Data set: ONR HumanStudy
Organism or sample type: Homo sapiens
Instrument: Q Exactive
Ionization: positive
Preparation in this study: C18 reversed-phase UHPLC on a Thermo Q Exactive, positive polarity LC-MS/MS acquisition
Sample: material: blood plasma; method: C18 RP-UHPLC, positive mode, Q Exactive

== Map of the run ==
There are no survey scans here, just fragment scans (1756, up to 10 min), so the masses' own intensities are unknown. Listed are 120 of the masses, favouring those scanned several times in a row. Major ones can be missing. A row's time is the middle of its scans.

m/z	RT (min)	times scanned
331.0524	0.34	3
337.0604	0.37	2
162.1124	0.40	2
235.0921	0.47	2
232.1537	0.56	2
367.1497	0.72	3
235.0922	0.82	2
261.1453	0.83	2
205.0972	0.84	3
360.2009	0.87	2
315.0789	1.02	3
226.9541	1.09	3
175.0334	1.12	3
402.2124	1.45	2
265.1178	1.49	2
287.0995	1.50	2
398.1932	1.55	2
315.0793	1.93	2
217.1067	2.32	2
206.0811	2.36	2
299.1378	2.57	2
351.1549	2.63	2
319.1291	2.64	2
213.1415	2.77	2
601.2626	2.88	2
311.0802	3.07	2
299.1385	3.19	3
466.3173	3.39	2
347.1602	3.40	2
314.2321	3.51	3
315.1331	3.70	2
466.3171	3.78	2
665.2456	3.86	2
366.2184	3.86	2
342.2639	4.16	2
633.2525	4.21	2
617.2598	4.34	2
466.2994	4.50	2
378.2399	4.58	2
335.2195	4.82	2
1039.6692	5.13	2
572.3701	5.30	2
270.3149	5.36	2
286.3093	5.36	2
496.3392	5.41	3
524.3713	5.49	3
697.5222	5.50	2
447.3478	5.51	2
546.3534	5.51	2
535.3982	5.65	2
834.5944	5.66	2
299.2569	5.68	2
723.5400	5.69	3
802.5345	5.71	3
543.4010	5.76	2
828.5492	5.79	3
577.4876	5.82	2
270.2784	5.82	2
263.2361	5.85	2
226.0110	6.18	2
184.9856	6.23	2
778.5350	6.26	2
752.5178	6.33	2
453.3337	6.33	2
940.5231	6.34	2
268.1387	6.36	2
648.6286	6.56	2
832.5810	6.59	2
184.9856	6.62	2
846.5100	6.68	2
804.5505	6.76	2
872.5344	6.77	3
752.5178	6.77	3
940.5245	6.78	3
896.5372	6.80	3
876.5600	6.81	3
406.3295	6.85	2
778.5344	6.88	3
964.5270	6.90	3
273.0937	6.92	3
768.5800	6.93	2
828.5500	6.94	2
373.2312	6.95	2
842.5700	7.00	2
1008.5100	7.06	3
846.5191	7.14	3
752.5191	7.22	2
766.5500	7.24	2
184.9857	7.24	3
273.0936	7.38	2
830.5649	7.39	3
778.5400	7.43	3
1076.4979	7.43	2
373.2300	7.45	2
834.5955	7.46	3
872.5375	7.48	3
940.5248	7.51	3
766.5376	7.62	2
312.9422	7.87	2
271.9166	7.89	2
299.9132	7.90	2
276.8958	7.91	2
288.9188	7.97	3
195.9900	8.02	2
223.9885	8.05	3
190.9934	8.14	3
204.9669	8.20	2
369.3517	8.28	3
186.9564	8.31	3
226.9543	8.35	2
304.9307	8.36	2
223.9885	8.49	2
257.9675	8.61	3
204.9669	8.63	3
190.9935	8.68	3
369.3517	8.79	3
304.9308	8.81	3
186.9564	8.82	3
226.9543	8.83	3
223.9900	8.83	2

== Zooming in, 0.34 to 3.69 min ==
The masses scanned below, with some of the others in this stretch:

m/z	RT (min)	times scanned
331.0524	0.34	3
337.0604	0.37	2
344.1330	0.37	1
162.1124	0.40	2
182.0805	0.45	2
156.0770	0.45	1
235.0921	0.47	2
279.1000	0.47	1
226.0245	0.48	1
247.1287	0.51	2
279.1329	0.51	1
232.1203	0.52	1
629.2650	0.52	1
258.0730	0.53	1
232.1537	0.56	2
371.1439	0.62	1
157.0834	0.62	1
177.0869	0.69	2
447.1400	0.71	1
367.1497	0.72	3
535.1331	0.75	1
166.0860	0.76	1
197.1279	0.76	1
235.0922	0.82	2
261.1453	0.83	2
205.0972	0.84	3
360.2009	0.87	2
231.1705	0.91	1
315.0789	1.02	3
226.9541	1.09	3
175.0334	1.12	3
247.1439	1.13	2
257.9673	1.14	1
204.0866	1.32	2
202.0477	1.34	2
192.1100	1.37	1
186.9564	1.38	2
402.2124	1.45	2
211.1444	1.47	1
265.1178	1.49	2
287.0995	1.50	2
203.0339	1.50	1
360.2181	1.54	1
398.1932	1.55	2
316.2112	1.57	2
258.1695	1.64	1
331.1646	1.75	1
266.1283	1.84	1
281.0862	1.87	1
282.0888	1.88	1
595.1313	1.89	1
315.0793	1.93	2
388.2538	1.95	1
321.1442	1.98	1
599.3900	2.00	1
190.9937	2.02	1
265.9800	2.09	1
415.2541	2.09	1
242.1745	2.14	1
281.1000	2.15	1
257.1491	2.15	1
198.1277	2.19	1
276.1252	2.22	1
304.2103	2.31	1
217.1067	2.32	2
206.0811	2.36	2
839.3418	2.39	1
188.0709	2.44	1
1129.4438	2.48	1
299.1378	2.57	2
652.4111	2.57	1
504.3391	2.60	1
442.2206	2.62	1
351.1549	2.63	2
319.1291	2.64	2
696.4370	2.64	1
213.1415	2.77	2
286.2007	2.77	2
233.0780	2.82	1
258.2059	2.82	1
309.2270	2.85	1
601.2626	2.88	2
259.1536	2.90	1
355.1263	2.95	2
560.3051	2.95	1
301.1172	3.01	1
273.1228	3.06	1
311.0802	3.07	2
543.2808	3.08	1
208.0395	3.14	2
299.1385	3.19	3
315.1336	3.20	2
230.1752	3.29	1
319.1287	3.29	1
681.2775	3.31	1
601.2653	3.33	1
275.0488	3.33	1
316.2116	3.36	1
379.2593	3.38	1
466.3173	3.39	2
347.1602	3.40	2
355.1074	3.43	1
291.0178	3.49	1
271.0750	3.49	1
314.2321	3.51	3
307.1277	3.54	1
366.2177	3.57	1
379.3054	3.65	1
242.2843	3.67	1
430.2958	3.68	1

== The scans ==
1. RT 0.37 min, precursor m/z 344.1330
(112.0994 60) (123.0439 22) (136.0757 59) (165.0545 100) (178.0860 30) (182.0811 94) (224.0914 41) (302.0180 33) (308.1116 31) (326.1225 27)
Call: Likely formula C15H21NO8 ([M+H]+, ion C15H22NO8+). Likely class: Carboxylic acids and derivatives.
Ranked candidates for C15H21NO8 [M+H]+:
  O=C(O)C(Cc1ccc(O)cc1)NC1OC(CO)C(O)C(O)C1O 0.15
  N-(1-deoxy-fructopyranos-1-yl)-tyrosine betaine, O=C(O)C(Cc1ccc(O)cc1)NCC1(O)OCC(O)C(O)C1O 0.05
  N-Fructosyl tyrosine, O=C(O)C(Cc1ccc(O)cc1)NCC1(O)OC(CO)C(O)C1O 0.03
  O=C(O)C(Cc1ccc(O)cc1)NC1(CO)OC(CO)C(O)C1O 0.03
  other 0.74
Peak assignments:
  326.1225 C15H20NO7+ (loss of H2O)
  308.1116 C15H18NO6+ (loss of 2 H2O)
  224.0914 C11H14NO4+ (loss of C4H8O4)
  182.0811 C9H12NO3+ (loss of C6H10O5)
  178.0860 C10H12NO2+ (loss of C5H10O6)
  165.0545 C9H9O3+ (loss of C6H13NO5)
  136.0757 C8H10NO+
  123.0439 C7H7O2+

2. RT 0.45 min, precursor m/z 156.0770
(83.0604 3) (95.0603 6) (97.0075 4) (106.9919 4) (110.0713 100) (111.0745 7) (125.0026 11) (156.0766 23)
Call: Level 2: histidine | C6H9N3O2 | [M+H]+ | NC(Cc1cnc[nH]1)C(=O)O. Belongs to Organic acids and derivatives / Carboxylic acids and derivatives.
Peak assignments:
  156.0766 precursor
  110.0713 C5H8N3+ histidine immonium
  95.0603 C5H7N2+ (loss of CH3NO2)
  83.0604 C4H7N2+ from *Cc1cnc[nH]1

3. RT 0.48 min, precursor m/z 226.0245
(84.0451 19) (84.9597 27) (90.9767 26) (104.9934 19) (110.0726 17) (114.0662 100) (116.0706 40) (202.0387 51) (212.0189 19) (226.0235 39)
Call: Unassigned.

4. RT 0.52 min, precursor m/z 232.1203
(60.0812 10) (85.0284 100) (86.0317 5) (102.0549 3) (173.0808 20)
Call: Tentative composition C10H18NO5+.
Peak assignments:
  173.0808 C8H13O4+ (loss of C2H5NO)
  85.0284 C4H5O2+ (loss of C6H13NO3)
  60.0812 C3H10N+ (loss of C7H8O5)

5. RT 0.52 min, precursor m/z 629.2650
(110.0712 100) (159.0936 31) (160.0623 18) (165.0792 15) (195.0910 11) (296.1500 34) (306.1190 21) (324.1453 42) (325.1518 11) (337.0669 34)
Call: The ion is C28H37N8O9+. Likely class: Polypeptides.
Peak assignments:
  195.0910 C13H11N2+
  165.0792 C9H11NO2+•
  160.0623 C7H6N5+
  110.0712 C5H8N3+

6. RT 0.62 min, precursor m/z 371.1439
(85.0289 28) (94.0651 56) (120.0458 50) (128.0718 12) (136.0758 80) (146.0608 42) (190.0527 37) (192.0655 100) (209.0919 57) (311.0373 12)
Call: Likely formula C16H22N2O8 ([M+H]+, ion C16H23N2O8+). Likely class: Organooxygen compounds.
Ranked candidates for C16H22N2O8 [M+H]+:
  NC(CC(=O)c1ccccc1NC1OC(CO)C(O)C(O)C1O)C(=O)O 0.19
  Nc1ccccc1C(=O)CC(NC1OC(CO)C(O)C(O)C1O)C(=O)O (in silico) 0.09
  Nc1ccccc1C(=O)CC(NCC(=O)C(O)C(O)C(O)CO)C(=O)O (in silico) 0.03
  other 0.69
Peak assignments:
  209.0919 C10H13N2O3+ (loss of C6H10O5)
  192.0655 C10H10NO3+ (loss of C6H13NO5)
  146.0608 C9H8NO+
  136.0758 C8H10NO+
  94.0651 C6H8N+
  85.0289 C4H5O2+

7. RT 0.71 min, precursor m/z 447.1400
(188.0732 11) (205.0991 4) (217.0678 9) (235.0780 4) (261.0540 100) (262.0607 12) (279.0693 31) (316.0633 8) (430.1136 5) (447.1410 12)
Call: Ranked ion formulas (unconfirmed): C18H27N2O9S+, score 0.19.

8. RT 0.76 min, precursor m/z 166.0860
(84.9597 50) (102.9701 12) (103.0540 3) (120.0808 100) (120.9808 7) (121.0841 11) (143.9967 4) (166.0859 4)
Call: Likely formula C9H11NO2 ([M+H]+, ion C9H12NO2+).
Ranked candidates for C9H11NO2 [M+H]+:
  Phenylalanine, NC(Cc1ccccc1)C(=O)O 0.42
  other 0.58
Peak assignments:
  166.0859 precursor
  120.0808 C8H10N+ (loss of CH2O2)

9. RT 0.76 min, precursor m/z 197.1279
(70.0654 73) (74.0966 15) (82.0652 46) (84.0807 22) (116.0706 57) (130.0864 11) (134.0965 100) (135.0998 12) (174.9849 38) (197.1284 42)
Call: Likely formula C10H16N2O2 ([M+H]+, ion C10H17N2O2+). Likely class: Carboxylic acids and derivatives.
Peak assignments:
  197.1284 precursor
  134.0965 C9H12N+ (loss of CH5NO2)
  130.0864 C6H12NO2+ (loss of C4H5N)
  116.0706 C5H10NO2+ (loss of C5H7N)
  84.0807 C5H10N+ (loss of C5H7NO2)
  82.0652 C5H8N+ (loss of C5H9NO2)
  74.0966 C4H12N+ (loss of C6H5NO2)
  70.0654 C4H8N+ (loss of C6H9NO2)

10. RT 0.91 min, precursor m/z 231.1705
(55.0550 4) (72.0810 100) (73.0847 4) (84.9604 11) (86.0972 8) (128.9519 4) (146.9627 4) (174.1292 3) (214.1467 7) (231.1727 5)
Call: Likely formula C11H22N2O3 ([M+H]+, ion C11H23N2O3+). Likely class: Carboxylic acids and derivatives.
Ranked candidates for C11H22N2O3 [M+H]+:
  Valylleucine, CC(C)CC(NC(=O)C(N)C(C)C)C(=O)O 0.08
  ValylIsoleucine, CCC(C)C(NC(=O)C(N)C(C)C)C(=O)O 0.05
  other 0.87
Peak assignments:
  231.1727 precursor
  86.0972 C5H12N+ (loss of C6H11NO3)
  72.0810 C4H10N+ (loss of C7H13NO3)
  55.0550 C4H7+ (loss of C7H16N2O3)

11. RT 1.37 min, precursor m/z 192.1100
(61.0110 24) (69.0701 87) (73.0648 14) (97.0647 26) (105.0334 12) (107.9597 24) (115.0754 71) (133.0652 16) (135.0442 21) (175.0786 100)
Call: Small ions: 69.0701 C5H9+.

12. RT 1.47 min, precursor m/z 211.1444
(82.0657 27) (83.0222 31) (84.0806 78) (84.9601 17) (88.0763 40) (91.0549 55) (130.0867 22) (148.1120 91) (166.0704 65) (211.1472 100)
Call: Small ions: 148.1120 C10H14N+, 130.0867 C6H12NO2+, 91.0549 C7H7+, 88.0763 C4H10NO+, 84.0806 C5H10N+, 82.0657 C5H8N+.

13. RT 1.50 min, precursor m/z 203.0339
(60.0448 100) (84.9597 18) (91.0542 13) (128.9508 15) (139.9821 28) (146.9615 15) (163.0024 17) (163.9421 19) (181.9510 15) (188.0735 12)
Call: Small ions: 60.0448 C2H6NO+.

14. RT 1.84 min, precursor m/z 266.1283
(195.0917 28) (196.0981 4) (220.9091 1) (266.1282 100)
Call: Likely formula C16H15N3O ([M+H]+, ion C16H16N3O+).
Peak assignments:
  266.1282 precursor
  196.0981 C13H12N2+•
  195.0917 C13H11N2+ (loss of C3H5NO)

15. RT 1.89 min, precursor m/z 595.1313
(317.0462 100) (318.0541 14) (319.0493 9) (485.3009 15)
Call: Ranked ion formulas (unconfirmed): C26H27O16+, score 0.27.

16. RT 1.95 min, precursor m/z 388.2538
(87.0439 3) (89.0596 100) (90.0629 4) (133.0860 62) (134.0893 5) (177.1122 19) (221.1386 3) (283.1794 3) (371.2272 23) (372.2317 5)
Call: C16H34O9, seen as [M+NH4]+; assigned to Octaethylene glycol, OCCOCCOCCOCCOCCOCCOCCOCCO. Likely class: Organooxygen compounds.
Ranked candidates for C16H34O9 [M+NH4]+:
  Octaethylene glycol, OCCOCCOCCOCCOCCOCCOCCOCCO 0.90
  other 0.10
Peak assignments:
  371.2272 C16H35O9+ (loss of NH3)
  177.1122 C8H17O4+ from *CCOCCOCCOCCO
  133.0860 C6H13O3+ from *CCOCCOCCO
  89.0596 C4H9O2+ from *CCOCCO

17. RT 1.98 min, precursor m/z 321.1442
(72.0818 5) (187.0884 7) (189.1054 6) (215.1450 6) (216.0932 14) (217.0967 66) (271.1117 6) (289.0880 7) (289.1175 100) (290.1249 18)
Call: Precursor loses CH4O to 289.1175. Small ions: 72.0818 C4H10N+.

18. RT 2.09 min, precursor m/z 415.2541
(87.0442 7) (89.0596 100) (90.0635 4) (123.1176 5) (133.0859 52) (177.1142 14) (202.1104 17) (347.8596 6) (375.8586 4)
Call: [M+H]+ of C18H38O10, probably Nonaethylene glycol, OCCOCCOCCOCCOCCOCCOCCOCCOCCO. Likely class: Organooxygen compounds.
Ranked candidates for C18H38O10 [M+H]+:
  Nonaethylene glycol, OCCOCCOCCOCCOCCOCCOCCOCCOCCO 0.90
  other 0.10
Peak assignments:
  133.0859 C6H13O3+ from *CCOCCOCCO
  123.1176 C9H15+
  89.0596 C4H9O2+ from *CCOCCO
  87.0442 C4H7O2+

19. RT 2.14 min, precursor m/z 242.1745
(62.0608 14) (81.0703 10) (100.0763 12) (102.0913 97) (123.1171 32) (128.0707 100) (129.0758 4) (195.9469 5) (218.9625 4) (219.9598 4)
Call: The ion is C13H24NO3+.
Peak assignments:
  128.0707 C6H10NO2+ (loss of C7H14O)
  123.1171 C9H15+ (loss of C4H9NO3)
  102.0913 C5H12NO+ (loss of C8H12O2)
  100.0763 C5H10NO+ (loss of C8H14O2)
  81.0703 C6H9+ (loss of C7H15NO3)
  62.0608 C2H8NO+ (loss of C11H16O2)

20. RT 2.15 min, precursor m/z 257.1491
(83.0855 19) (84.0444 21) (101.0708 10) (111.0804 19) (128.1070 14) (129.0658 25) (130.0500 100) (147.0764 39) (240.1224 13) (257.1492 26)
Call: Likely formula C12H20N2O4 ([M+H]+, ion C12H21N2O4+). Likely class: Carboxylic acids and derivatives.
Ranked candidates for C12H20N2O4 [M+H]+:
  N(2)-[(2E)-3-methylhex-2-enoyl]-glutamine, CCCC(C)=CC(=O)NC(CCC(N)=O)C(=O)O 0.17
  5-amino-2-(hept-2-enoylamino)-5-oxopentanoic acid, CCCCC=CC(=O)NC(CCC(N)=O)C(=O)O (in silico) 0.06
  other 0.77
Peak assignments:
  257.1492 precursor
  240.1224 C12H18NO4+ (loss of NH3)
  147.0764 C5H11N2O3+ (loss of C7H10O)
  130.0500 C5H8NO3+ (loss of C7H13NO)
  129.0658 C5H9N2O2+ (loss of C7H12O2)
  128.1070 C7H14NO+ (loss of C5H7NO3)
  111.0804 C7H11O+ (loss of C5H10N2O3)
  101.0708 C4H9N2O+ (loss of C8H12O3)
  84.0444 C4H6NO+ (loss of C8H15NO3)
  83.0855 C6H11+ (loss of C6H10N2O4)

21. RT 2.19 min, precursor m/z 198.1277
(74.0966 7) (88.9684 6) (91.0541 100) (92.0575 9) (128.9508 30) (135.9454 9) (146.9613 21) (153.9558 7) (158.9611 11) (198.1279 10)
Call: The ion is C14H16N+. Likely class: Benzene and substituted derivatives.
Peak assignments:
  198.1279 precursor
  91.0541 C7H7+ (loss of C7H9N)

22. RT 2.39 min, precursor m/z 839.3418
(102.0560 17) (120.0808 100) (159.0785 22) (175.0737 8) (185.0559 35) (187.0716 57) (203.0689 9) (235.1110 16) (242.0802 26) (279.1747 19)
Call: Small ions: 120.0808 C8H10N+, 102.0560 C4H8NO2+.

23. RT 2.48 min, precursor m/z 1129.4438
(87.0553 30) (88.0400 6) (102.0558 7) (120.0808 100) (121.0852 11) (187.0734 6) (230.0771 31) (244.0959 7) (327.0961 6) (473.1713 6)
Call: Small ions: 120.0808 C8H10N+, 102.0558 C4H8NO2+, 88.0400 C3H6NO2+, 87.0553 C3H7N2O+.

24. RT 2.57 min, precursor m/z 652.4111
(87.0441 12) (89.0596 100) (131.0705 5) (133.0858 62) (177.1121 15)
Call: Formula C28H58O15, ion [M+NH4]+. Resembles HO-PEG14-OH (OCCOCCOCCOCCOCCOCCOCCOCCOCCOCCOCCOCCOCCOCCO) but not peak for peak; possibly an isomer.
Peak assignments:
  177.1121 C8H17O4+
  133.0858 C6H13O3+
  131.0705 C6H11O3+
  89.0596 C4H9O2+
  87.0441 C4H7O2+

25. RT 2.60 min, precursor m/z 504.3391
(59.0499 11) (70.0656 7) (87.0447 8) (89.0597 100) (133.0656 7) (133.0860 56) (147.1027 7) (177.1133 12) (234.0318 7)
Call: Likely formula C22H46O11 ([M+NH4]+, ion C22H50NO11+). Likely class: Organooxygen compounds.
Ranked candidates for C22H46O11 [M+NH4]+:
  CCOCCOCCOCCOCCOCCOCCOCCOCCOCCOCCO 0.50
  CCC(O)COCCOCCOCCOCCOCCOCCOCCOCCOCCO 0.04
  other 0.46
Peak assignments:
  177.1133 C8H17O4+
  133.0860 C6H13O3+
  133.0656 C9H9O+
  89.0597 C4H9O2+
  87.0447 C4H7O2+
  59.0499 C3H7O+

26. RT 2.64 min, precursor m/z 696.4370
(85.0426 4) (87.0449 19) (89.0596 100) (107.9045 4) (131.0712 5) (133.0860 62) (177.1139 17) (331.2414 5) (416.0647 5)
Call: [M+NH4]+ of C30H62O16, probably HO-PEG15-OH, OCCOCCOCCOCCOCCOCCOCCOCCOCCOCCOCCOCCOCCOCCOCCO. Likely class: Organooxygen compounds.
Ranked candidates for C30H62O16 [M+NH4]+:
  HO-PEG15-OH, OCCOCCOCCOCCOCCOCCOCCOCCOCCOCCOCCOCCOCCOCCOCCO 0.89
  other 0.11
Peak assignments:
  331.2414 C25H31+
  177.1139 C11H15NO+•
  133.0860 C6H13O3+ from *CCOCCOCCO
  131.0712 C6H11O3+
  89.0596 C4H9O2+ from *CCOCCO
  87.0449 C4H7O2+

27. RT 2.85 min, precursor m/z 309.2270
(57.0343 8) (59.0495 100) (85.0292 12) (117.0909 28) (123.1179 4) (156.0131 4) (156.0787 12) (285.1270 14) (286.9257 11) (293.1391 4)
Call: Likely formula C15H32O6 ([M+H]+, ion C15H33O6+). Likely class: Organooxygen compounds.
Ranked candidates for C15H32O6 [M+H]+:
  PPG (5), CC(O)COC(C)COC(C)COC(C)COC(C)CO 0.28
  CC(O)COCC(C)OC(C)COCC(C)OC(C)CO 0.08
  CC(O)COC(C)COCC(C)OCC(C)OCC(C)O 0.04
  OCCCOCCCOCCCOCCCOCCCO 0.03
  other 0.57
Peak assignments:
  117.0909 C6H13O2+ (loss of C9H20O4)
  85.0292 C4H5O2+
  59.0495 C3H7O+
  57.0343 C3H5O+

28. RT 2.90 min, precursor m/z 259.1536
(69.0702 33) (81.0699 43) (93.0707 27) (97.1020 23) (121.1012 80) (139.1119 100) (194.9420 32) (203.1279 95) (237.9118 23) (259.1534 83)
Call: Likely formula C13H22O5 ([M+H]+, ion C13H23O5+).
Peak assignments:
  259.1534 precursor
  203.1279 C10H19O4+ (loss of C3H4O)
  139.1119 C9H15O+ (loss of C4H8O4)
  121.1012 C9H13+ (loss of C4H10O5)
  97.1020 C7H13+ (loss of C6H10O5)
  93.0707 C7H9+ (loss of C6H14O5)
  81.0699 C6H9+ (loss of C7H14O5)
  69.0702 C5H9+ (loss of C8H14O5)

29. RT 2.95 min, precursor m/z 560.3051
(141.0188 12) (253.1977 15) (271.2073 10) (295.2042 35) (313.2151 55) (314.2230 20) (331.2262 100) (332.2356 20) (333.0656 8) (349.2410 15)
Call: The ion is C27H46NO11+. Likely class: Steroids and steroid derivatives.
Peak assignments:
  349.2410 C24H31NO+•
  332.2356 C24H30N+
  331.2262 C21H31O3+
  314.2230 C21H30O2+•
  295.2042 C21H27O+
  271.2073 C19H27O+
  141.0188 C6H5O4+

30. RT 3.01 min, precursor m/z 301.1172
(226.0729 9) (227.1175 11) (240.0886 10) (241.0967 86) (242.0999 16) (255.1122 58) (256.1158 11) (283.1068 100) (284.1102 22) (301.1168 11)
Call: The ion is C16H17N2O4+.
Peak assignments:
  301.1168 precursor
  283.1068 C16H15N2O3+ (loss of H2O)
  255.1122 C15H15N2O2+ (loss of CH2O2)
  241.0967 C14H13N2O2+ (loss of C2H4O2)
  227.1175 C14H15N2O+ (loss of C2H2O3)

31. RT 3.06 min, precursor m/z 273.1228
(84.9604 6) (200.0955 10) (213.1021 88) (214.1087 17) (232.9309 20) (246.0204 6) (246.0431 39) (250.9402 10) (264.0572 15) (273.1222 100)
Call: Tentative composition C15H17N2O3+.
Peak assignments:
  273.1222 precursor
  214.1087 C13H14N2O+•
  213.1021 C13H13N2O+ (loss of C2H4O2)
  200.0955 C12H12N2O+•

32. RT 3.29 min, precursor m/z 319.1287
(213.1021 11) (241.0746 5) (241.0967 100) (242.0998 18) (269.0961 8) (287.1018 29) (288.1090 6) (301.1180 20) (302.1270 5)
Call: Likely formula C16H18N2O5 ([M+H]+, ion C16H19N2O5+).
Peak assignments:
  301.1180 C16H17N2O4+ (loss of H2O)
  287.1018 C15H15N2O4+ (loss of CH4O)
  241.0967 C14H13N2O2+ (loss of C2H6O3)
  213.1021 C13H13N2O+ (loss of C3H6O4)

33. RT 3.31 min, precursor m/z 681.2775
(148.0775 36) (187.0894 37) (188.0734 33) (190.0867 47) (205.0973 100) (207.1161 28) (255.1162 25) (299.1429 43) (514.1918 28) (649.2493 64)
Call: Precursor loses CH4O to 649.2493.

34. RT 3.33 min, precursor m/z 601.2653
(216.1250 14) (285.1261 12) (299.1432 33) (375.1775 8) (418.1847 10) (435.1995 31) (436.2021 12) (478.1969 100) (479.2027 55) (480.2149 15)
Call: Likely formula C33H36N4O7 ([M+H]+, ion C33H37N4O7+). Likely class: Tetrapyrroles and derivatives. A better scan would help confirm this.
Ranked candidates for C33H36N4O7 [M+H]+:
  C=CC1=C(C)C(=Cc2[nH]c(Cc3[nH]c(C=C4NC(=O)C(C)=C4C=C)c(C)c3CCC(=O)O)c(CCC(=O)O)c2C)[NH+]([O-])C1=O 0.04
  C=CC1=C(C)C(=Cc2[nH]c(Cc3[nH]c(C4OC45NC(=O)C(C)=C5C=C)c(C)c3CCC(=O)O)c(CCC(=O)O)c2C)NC1=O 0.03
  C=CC1=C(C)C(=Cc2[nH]c(Cc3[nH]c(C=C4NC(=O)C(C)=C4C4CO4)c(C)c3CCC(=O)O)c(CCC(=O)O)c2C)NC1=O (in silico) 0.03
  other 0.90
Peak assignments:
  479.2027 C26H29N3O6+•
  478.1969 C26H28N3O6+ (loss of C7H9NO)
  435.1995 C21H29N3O7+•
  418.1847 C22H28NO7+ (loss of C11H9N3)
  299.1432 C22H19O+
  216.1250 C13H16N2O+•

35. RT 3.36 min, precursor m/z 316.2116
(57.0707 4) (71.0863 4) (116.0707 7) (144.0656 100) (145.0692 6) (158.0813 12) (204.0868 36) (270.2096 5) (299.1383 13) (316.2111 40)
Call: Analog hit: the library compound | CCCCCC(CC)NC(CCCC(=O)O)C(=O)O | [M+H]+ | delta +42.0106 | +C2H2O. Likely C16H29NO5, observed as [M+H]+. The scaffold is a hypothesis.
Peak assignments:
  316.2111 precursor
  204.0868 C8H14NO5+ (loss of C8H16)
  158.0813 C7H12NO3+ (loss of C9H18O2)
  144.0656 C6H10NO3+ (loss of C10H20O2)
  116.0707 C5H10NO2+
  71.0863 C5H11+
  57.0707 C4H9+

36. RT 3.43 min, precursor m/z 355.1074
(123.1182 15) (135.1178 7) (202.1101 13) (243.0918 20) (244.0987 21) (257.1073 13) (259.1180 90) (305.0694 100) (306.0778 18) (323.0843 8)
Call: Likely formula C14H18N4O5S ([M+H]+, ion C14H19N4O5S+). A better scan would help confirm this.
Peak assignments:
  306.0778 C13H14N4O3S+•
  305.0694 C13H13N4O3S+
  259.1180 C13H15N4O2+ (loss of CH4O3S)
  257.1073 C10H17N4O2S+ (loss of C4H2O3)
  243.0918 C9H15N4O2S+ (loss of C5H4O3)
  202.1101 C12H14N2O+•
  135.1178 C10H15+

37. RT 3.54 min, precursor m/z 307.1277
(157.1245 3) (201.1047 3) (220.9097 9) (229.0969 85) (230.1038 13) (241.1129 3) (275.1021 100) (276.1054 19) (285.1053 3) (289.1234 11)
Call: Likely formula C15H18N2O5 ([M+H]+, ion C15H19N2O5+).
Peak assignments:
  275.1021 C14H15N2O4+ (loss of CH4O)
  230.1038 C10H16NO5+ (loss of C5H3N)
  229.0969 C13H13N2O2+ (loss of C2H6O3)

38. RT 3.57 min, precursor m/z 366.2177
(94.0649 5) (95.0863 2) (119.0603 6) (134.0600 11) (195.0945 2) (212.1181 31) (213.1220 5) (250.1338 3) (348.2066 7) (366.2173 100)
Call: Likely formula C22H27N3O2 ([M+H]+, ion C22H28N3O2+). Likely class: Benzene and substituted derivatives.
Peak assignments:
  366.2173 precursor
  348.2066 C22H26N3O+ (loss of H2O)
  250.1338 C16H16N3+ (loss of C6H12O2)
  212.1181 C13H14N3+ (loss of C9H14O2)
  134.0600 C8H8NO+
  119.0603 C7H7N2+
  95.0863 C7H11+
  94.0649 C6H8N+

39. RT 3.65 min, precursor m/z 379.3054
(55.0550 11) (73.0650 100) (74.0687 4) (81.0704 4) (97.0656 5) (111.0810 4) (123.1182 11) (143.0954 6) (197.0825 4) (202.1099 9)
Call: Ranked ion formulas (unconfirmed): C20H43O6+, score 0.58. If right, neutral C20H42O6, [M+H]+. Under C20H43O6+: peaks explained: 97.0656 C6H9O+, 81.0704 C6H9+, 73.0650 C4H9O+, 55.0550 C4H7+.

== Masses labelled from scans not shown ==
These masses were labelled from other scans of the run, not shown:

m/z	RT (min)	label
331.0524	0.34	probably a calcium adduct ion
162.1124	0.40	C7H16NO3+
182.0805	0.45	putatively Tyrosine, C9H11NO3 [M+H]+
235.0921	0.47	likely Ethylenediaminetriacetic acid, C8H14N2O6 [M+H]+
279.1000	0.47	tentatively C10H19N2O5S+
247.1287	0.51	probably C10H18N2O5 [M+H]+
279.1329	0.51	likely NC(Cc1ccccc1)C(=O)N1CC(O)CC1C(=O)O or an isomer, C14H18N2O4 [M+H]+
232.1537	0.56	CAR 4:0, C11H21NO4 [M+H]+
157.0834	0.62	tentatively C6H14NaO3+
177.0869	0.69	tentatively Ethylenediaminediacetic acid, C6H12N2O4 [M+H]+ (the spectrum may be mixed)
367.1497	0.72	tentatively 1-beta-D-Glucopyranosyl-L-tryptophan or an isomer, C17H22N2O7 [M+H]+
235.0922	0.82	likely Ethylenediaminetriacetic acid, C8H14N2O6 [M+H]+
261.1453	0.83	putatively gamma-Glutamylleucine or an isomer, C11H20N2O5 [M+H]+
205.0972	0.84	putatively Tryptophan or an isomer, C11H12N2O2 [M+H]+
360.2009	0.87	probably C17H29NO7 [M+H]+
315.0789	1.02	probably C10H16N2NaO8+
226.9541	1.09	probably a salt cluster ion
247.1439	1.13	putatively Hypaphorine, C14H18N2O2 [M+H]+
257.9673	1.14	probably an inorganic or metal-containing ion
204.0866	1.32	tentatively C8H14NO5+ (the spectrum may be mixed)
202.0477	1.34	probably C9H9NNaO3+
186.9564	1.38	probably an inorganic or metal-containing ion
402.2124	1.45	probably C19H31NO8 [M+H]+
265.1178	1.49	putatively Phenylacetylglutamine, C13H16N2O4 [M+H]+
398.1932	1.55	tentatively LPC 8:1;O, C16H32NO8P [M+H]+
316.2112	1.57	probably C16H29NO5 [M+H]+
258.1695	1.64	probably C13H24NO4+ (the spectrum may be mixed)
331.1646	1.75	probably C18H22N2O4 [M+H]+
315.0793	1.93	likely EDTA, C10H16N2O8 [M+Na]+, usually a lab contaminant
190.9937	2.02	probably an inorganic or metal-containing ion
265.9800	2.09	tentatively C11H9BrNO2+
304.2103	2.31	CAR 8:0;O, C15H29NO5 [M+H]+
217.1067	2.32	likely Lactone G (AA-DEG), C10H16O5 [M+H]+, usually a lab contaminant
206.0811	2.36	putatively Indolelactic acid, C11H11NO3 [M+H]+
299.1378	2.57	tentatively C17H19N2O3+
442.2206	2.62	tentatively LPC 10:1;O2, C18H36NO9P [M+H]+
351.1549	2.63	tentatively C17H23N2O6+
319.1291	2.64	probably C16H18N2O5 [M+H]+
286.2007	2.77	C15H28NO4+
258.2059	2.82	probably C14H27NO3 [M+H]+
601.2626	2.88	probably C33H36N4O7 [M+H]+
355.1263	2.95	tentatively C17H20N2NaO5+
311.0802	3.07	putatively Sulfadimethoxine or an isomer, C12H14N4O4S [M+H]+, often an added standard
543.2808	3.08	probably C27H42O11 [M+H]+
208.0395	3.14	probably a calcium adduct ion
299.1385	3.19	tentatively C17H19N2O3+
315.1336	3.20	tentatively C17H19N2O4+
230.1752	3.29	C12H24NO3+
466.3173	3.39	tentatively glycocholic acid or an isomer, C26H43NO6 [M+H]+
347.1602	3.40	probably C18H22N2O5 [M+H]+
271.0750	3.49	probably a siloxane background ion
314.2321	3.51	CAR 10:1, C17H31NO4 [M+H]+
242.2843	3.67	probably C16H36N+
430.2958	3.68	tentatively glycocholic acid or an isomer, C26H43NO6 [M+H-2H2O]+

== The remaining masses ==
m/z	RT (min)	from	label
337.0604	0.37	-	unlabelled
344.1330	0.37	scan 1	probably C15H21NO8 [M+H]+
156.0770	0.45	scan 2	putatively histidine, C6H9N3O2 [M+H]+
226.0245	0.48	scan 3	unlabelled
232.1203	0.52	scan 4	tentatively C10H18NO5+
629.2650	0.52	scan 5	C28H37N8O9+
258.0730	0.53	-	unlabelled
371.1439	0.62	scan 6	probably C16H22N2O8 [M+H]+
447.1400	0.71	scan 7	unlabelled
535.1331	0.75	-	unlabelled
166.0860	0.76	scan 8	probably C9H11NO2 [M+H]+
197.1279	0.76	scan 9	probably C10H16N2O2 [M+H]+
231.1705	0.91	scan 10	probably C11H22N2O3 [M+H]+
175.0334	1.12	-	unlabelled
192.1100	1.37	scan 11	unlabelled
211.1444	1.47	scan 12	unlabelled
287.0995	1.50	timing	probably [M+Na]+ of the molecule that gives 265.1178 (putatively Phenylacetylglutamine)
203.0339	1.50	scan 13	unlabelled
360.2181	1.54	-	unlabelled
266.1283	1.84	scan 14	probably C16H15N3O [M+H]+
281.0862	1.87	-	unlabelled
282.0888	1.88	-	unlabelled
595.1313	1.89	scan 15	unlabelled
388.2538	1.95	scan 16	Octaethylene glycol, C16H34O9 [M+NH4]+, usually a lab contaminant
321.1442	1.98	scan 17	unlabelled
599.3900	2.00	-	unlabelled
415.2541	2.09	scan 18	likely Nonaethylene glycol, C18H38O10 [M+H]+, usually a lab contaminant
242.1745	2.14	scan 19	C13H24NO3+
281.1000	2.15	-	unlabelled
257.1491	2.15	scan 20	probably C12H20N2O4 [M+H]+
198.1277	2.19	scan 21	C14H16N+
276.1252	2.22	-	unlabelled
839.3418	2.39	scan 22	unlabelled
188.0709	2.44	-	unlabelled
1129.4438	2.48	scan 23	unlabelled
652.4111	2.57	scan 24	tentatively HO-PEG14-OH or an isomer, C28H58O15 [M+NH4]+, usually a lab contaminant
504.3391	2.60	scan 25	probably C22H46O11 [M+NH4]+
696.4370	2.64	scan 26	likely HO-PEG15-OH, C30H62O16 [M+NH4]+, usually a lab contaminant
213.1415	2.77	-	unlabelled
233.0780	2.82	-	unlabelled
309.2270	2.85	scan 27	probably C15H32O6 [M+H]+
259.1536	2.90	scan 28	probably C13H22O5 [M+H]+
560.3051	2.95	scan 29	C27H46NO11+
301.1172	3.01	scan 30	C16H17N2O4+
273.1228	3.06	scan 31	tentatively C15H17N2O3+
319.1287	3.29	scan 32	probably C16H18N2O5 [M+H]+
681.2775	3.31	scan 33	unlabelled
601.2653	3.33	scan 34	probably C33H36N4O7 [M+H]+
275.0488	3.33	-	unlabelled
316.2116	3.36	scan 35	probably C16H29NO5 [M+H]+
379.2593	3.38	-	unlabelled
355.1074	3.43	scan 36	probably C14H18N4O5S [M+H]+
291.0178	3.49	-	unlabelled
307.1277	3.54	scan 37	probably C15H18N2O5 [M+H]+
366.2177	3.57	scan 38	probably C22H27N3O2 [M+H]+
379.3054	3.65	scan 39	unlabelled

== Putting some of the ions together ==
- At 1.49 min, 2 masses probably come from one molecule, putatively Phenylacetylglutamine (C13H16N2O4): 265.1178 [M+H]+ and 287.0995 [M+Na]+.